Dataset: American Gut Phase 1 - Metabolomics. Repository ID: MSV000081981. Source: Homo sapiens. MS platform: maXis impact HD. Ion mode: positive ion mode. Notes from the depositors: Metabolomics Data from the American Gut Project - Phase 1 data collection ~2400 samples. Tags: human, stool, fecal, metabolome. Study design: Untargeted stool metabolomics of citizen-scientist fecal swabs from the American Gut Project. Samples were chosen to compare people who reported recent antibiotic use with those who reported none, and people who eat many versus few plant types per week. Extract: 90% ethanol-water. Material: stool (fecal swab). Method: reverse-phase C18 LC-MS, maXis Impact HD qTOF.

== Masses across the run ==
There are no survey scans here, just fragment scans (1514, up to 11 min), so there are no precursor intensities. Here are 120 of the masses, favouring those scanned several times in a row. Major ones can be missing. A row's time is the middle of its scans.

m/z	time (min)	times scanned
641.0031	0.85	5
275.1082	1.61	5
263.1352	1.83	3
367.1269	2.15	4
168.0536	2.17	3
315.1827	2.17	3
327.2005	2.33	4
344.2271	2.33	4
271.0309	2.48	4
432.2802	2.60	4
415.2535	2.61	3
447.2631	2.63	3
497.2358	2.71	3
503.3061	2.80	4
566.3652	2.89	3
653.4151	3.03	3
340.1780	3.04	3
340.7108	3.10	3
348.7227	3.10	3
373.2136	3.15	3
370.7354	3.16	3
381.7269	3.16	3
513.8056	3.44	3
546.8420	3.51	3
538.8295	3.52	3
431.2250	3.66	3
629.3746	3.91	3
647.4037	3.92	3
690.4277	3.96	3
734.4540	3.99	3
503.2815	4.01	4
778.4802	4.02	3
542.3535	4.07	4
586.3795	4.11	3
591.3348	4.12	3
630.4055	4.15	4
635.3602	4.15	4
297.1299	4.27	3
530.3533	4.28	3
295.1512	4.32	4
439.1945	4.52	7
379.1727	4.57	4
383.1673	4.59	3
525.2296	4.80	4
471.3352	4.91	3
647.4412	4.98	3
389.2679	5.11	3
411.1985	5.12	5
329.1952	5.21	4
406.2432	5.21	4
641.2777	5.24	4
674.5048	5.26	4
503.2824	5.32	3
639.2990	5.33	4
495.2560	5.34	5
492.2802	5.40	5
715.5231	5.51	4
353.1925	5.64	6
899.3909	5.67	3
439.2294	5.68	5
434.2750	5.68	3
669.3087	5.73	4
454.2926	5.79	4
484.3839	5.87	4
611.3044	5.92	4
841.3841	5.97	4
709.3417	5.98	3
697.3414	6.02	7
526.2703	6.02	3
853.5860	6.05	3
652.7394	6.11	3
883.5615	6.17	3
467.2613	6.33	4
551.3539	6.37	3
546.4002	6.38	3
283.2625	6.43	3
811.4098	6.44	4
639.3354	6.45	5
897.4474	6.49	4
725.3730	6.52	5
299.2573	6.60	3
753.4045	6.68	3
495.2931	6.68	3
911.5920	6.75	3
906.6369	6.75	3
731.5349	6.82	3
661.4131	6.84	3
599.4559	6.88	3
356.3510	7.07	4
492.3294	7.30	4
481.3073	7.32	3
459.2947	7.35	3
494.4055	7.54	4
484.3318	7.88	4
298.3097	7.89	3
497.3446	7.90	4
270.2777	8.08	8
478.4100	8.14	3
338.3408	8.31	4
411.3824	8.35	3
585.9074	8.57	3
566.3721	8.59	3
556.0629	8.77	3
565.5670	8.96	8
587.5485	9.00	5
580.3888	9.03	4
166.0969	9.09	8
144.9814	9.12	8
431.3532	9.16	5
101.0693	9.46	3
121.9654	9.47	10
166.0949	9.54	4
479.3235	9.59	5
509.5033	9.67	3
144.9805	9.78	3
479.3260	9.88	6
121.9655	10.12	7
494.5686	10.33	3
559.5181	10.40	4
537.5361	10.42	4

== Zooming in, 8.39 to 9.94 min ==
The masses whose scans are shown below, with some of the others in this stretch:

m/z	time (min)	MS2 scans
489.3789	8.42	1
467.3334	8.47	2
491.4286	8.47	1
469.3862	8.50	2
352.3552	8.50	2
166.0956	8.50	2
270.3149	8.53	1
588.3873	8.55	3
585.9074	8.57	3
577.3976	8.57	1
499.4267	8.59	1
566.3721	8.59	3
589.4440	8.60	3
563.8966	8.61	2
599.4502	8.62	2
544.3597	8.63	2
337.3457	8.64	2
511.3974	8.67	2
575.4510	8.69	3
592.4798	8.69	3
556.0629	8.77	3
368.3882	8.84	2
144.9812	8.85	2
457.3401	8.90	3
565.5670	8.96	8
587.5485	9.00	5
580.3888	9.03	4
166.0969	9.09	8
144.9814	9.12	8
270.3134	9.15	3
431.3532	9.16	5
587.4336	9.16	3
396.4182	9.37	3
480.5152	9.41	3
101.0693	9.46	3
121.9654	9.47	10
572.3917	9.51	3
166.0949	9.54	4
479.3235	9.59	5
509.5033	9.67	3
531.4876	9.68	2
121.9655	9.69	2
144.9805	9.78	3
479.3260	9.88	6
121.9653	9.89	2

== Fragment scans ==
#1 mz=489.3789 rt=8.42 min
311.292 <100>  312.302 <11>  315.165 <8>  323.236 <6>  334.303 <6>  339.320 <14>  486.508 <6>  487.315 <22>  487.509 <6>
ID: Likely formula C27H52O7 ([M+H]+, ion C27H53O7+).
Chance of each structure for C27H52O7 [M+H]+:
- CCCCCCCCCCCCCCCCCC(=O)OCCOCCOCCOCCC(=O)O 38%
- CCCCCCCCCCCCCCCCCC(=O)OCCOCCOCCOCC(=O)OC 10%
- none of these 52%

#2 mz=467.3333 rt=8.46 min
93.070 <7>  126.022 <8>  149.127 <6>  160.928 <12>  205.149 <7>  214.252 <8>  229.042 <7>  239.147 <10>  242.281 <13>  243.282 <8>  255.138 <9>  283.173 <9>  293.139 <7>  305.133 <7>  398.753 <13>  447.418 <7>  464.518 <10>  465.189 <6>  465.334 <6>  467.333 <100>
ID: Ion formula probably C25H48NaO6+. Another ion of the same compound would help confirm this.

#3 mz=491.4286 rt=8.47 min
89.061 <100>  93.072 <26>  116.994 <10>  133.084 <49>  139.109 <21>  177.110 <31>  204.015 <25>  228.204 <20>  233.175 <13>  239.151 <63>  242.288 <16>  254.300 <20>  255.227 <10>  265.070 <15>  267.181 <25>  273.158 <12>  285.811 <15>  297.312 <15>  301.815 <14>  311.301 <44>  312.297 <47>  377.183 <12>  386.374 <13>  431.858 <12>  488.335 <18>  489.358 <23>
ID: The ion is C28H59O6+. A better scan would help confirm this. Much of the strong signal is not assigned to this ion.

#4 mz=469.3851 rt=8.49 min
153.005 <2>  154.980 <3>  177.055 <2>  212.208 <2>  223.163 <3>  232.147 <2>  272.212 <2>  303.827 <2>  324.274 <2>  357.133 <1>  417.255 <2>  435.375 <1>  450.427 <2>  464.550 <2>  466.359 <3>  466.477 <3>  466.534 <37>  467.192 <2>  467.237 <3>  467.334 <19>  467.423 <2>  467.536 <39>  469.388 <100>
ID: Ion formula probably C26H54NaO5+. Another ion of the same compound would help confirm this.

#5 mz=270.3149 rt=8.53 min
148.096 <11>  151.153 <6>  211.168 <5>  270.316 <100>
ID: Ion formula probably C18H40N+.

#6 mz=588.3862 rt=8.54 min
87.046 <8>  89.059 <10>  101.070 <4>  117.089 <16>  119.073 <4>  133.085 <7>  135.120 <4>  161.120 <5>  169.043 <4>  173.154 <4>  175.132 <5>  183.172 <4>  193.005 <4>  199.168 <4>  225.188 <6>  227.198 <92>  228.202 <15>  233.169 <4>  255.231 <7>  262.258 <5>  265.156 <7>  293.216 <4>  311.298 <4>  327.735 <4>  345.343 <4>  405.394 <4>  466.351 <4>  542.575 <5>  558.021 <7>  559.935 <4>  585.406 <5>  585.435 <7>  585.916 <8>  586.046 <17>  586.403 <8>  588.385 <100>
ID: Ion formula probably C34H54NO7+. A better scan would help confirm this. Much of the strong signal is not assigned to this ion.

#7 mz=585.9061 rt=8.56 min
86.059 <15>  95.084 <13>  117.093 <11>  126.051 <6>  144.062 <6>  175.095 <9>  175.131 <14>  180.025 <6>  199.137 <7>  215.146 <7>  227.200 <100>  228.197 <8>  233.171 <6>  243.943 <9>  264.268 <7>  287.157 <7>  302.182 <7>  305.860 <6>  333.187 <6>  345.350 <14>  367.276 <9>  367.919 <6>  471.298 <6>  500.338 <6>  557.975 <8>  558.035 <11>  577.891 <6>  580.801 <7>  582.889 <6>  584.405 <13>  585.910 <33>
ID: By mass alone: 95.084 C7H11+, 86.059 C4H8NO+.

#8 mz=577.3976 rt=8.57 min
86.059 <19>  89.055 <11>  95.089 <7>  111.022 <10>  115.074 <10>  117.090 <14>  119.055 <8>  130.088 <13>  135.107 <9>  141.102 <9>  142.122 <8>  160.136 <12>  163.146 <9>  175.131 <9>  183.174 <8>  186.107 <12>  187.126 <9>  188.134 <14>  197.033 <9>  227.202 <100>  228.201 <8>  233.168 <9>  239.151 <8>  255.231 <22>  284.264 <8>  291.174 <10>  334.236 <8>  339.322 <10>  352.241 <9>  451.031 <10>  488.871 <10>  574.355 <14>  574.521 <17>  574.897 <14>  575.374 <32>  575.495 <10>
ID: Ion formula probably C30H57O10+. A better scan would help confirm this.

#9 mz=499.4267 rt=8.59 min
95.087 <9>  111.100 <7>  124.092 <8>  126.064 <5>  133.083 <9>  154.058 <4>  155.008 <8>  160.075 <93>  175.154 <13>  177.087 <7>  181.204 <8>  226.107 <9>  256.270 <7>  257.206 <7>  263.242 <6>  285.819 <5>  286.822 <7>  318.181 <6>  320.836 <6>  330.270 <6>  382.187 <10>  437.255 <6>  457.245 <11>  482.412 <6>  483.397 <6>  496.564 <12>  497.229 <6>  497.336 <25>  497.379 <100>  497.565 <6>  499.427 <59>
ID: The ion is C32H55N2O2+. A better scan would help confirm this.

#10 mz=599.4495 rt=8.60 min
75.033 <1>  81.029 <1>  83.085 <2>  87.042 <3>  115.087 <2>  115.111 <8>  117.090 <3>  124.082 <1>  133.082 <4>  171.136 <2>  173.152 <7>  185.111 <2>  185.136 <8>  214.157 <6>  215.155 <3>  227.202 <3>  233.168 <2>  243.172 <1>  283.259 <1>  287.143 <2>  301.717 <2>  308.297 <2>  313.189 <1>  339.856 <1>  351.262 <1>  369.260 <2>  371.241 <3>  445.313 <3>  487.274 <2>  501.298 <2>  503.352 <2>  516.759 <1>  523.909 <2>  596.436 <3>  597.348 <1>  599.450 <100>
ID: Ion formula probably C32H64NaO8+. Another ion of the same compound would help confirm this.

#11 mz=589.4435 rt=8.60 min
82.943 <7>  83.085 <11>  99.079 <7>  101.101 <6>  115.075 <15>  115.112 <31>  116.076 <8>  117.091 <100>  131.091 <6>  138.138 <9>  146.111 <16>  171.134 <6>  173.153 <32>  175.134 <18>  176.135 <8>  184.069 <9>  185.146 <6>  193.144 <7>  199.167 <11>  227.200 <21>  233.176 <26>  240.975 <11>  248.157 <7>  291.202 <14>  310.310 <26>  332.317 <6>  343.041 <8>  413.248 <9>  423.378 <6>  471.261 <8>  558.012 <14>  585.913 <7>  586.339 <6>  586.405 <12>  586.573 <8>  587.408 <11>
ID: Ion formula probably C36H61O6+. A better scan would help confirm this.

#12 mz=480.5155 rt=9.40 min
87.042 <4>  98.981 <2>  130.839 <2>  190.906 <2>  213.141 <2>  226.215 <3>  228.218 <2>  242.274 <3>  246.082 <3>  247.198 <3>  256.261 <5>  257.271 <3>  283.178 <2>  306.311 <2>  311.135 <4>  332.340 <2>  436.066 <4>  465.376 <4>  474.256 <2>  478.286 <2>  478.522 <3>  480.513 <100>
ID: Ion formula probably C32H66NO+. A better scan would help confirm this.

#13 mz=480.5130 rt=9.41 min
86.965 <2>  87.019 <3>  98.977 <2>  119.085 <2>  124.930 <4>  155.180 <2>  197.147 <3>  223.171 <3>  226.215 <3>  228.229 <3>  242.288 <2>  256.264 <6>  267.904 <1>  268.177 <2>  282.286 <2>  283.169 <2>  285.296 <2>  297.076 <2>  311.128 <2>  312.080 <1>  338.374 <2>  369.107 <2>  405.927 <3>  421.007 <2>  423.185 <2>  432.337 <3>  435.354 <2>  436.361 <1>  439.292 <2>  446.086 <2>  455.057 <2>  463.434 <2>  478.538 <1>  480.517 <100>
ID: By mass alone: 155.180 C11H23+, 119.085 C9H11+.

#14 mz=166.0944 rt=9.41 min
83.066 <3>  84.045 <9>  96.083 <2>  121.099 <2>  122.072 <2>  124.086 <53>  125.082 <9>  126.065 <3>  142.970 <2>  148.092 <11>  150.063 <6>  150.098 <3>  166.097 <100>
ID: Ion formula probably C10H13O2+. The selected precursor is its M+1 isotope peak.

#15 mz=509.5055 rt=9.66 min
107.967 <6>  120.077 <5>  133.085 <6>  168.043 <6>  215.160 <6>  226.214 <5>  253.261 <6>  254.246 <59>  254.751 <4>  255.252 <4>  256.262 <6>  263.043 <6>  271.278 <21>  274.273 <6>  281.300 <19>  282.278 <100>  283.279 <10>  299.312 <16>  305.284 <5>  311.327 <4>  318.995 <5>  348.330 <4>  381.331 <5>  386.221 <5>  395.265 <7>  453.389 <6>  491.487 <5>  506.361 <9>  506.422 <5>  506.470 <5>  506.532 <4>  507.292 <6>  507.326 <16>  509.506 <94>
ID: Ion formula probably C32H65N2O2+. A better scan would help confirm this.
Chance of each structure for C32H64N2O2 [M+H]+:
- N-[2-(tetradecanoylamino)ethyl]hexadecanamide, CCCCCCCCCCCCCCCC(=O)NCCNC(=O)CCCCCCCCCCCCC 11%
- N-[4-(tetradecanoylamino)butyl]tetradecanamide, CCCCCCCCCCCCCC(=O)NCCCCNC(=O)CCCCCCCCCCCCC 3%
- none of these 86%

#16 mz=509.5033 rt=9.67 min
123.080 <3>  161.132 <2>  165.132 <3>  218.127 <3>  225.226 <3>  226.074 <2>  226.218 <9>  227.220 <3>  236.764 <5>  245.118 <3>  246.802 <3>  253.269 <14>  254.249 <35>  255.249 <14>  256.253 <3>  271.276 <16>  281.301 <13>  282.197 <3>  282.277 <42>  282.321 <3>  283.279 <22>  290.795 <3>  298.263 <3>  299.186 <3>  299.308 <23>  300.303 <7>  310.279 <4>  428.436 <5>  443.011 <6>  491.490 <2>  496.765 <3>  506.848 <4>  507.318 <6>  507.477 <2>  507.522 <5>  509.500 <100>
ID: Ion formula probably C32H65N2O2+.

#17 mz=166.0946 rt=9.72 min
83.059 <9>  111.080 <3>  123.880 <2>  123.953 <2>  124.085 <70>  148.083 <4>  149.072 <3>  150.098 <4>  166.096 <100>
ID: Precursor loses C2H2O to 124.085. Ranked ion formulas (unconfirmed): C6H13N3NaO+, score 0.35.

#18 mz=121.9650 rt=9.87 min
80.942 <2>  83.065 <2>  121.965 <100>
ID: Likely inorganic or metal-containing ion. A better scan would help confirm this.

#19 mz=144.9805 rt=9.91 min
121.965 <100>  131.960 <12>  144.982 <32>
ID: Likely inorganic or metal-containing ion.

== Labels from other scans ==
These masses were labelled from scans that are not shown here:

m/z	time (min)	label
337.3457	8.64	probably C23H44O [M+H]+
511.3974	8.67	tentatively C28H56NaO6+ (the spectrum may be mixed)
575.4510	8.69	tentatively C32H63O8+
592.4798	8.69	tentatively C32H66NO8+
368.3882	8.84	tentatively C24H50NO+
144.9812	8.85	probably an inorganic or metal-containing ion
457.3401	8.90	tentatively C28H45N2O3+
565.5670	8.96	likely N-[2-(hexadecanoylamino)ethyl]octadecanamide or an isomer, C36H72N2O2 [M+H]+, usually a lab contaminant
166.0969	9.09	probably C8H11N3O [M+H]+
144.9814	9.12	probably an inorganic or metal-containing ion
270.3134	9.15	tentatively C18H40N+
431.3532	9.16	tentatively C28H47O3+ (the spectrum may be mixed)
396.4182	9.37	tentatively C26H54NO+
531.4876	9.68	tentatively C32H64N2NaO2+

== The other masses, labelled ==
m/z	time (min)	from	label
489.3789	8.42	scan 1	probably C27H52O7 [M+H]+
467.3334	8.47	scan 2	tentatively C25H48NaO6+
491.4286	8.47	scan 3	probably C28H59O6+ (the spectrum may be mixed)
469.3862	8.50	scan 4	tentatively C26H54NaO5+
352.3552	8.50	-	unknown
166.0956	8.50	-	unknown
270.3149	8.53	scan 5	tentatively C18H40N+
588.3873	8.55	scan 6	tentatively C34H54NO7+ (the spectrum may be mixed)
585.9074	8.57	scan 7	unknown
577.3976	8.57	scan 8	tentatively C30H57O10+
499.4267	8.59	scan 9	probably C32H55N2O2+
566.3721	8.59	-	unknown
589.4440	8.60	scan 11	tentatively C36H61O6+
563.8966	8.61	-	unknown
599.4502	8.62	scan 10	tentatively C32H64NaO8+
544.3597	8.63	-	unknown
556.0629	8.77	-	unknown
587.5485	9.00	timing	probably [M+Na]+ of the molecule that gives 565.5670 (likely N-[2-(hexadecanoylamino)ethyl]octadecanamide or an isomer), usually a lab contaminant
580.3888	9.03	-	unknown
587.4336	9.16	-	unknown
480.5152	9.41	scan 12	tentatively C32H66NO+
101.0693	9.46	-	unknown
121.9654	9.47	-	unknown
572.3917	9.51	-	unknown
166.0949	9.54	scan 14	perhaps an isotope peak of C10H13O2+
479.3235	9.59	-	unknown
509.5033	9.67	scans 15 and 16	tentatively C32H65N2O2+
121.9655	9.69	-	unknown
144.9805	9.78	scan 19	probably an inorganic or metal-containing ion
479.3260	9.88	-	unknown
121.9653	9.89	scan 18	probably an inorganic or metal-containing ion

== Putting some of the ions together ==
- At 8.96 min, 2 masses probably come from one molecule, likely N-[2-(hexadecanoylamino)ethyl]octadecanamide or an isomer (C36H72N2O2), usually a lab contaminant: 565.5670 [M+H]+ and 587.5485 [M+Na]+.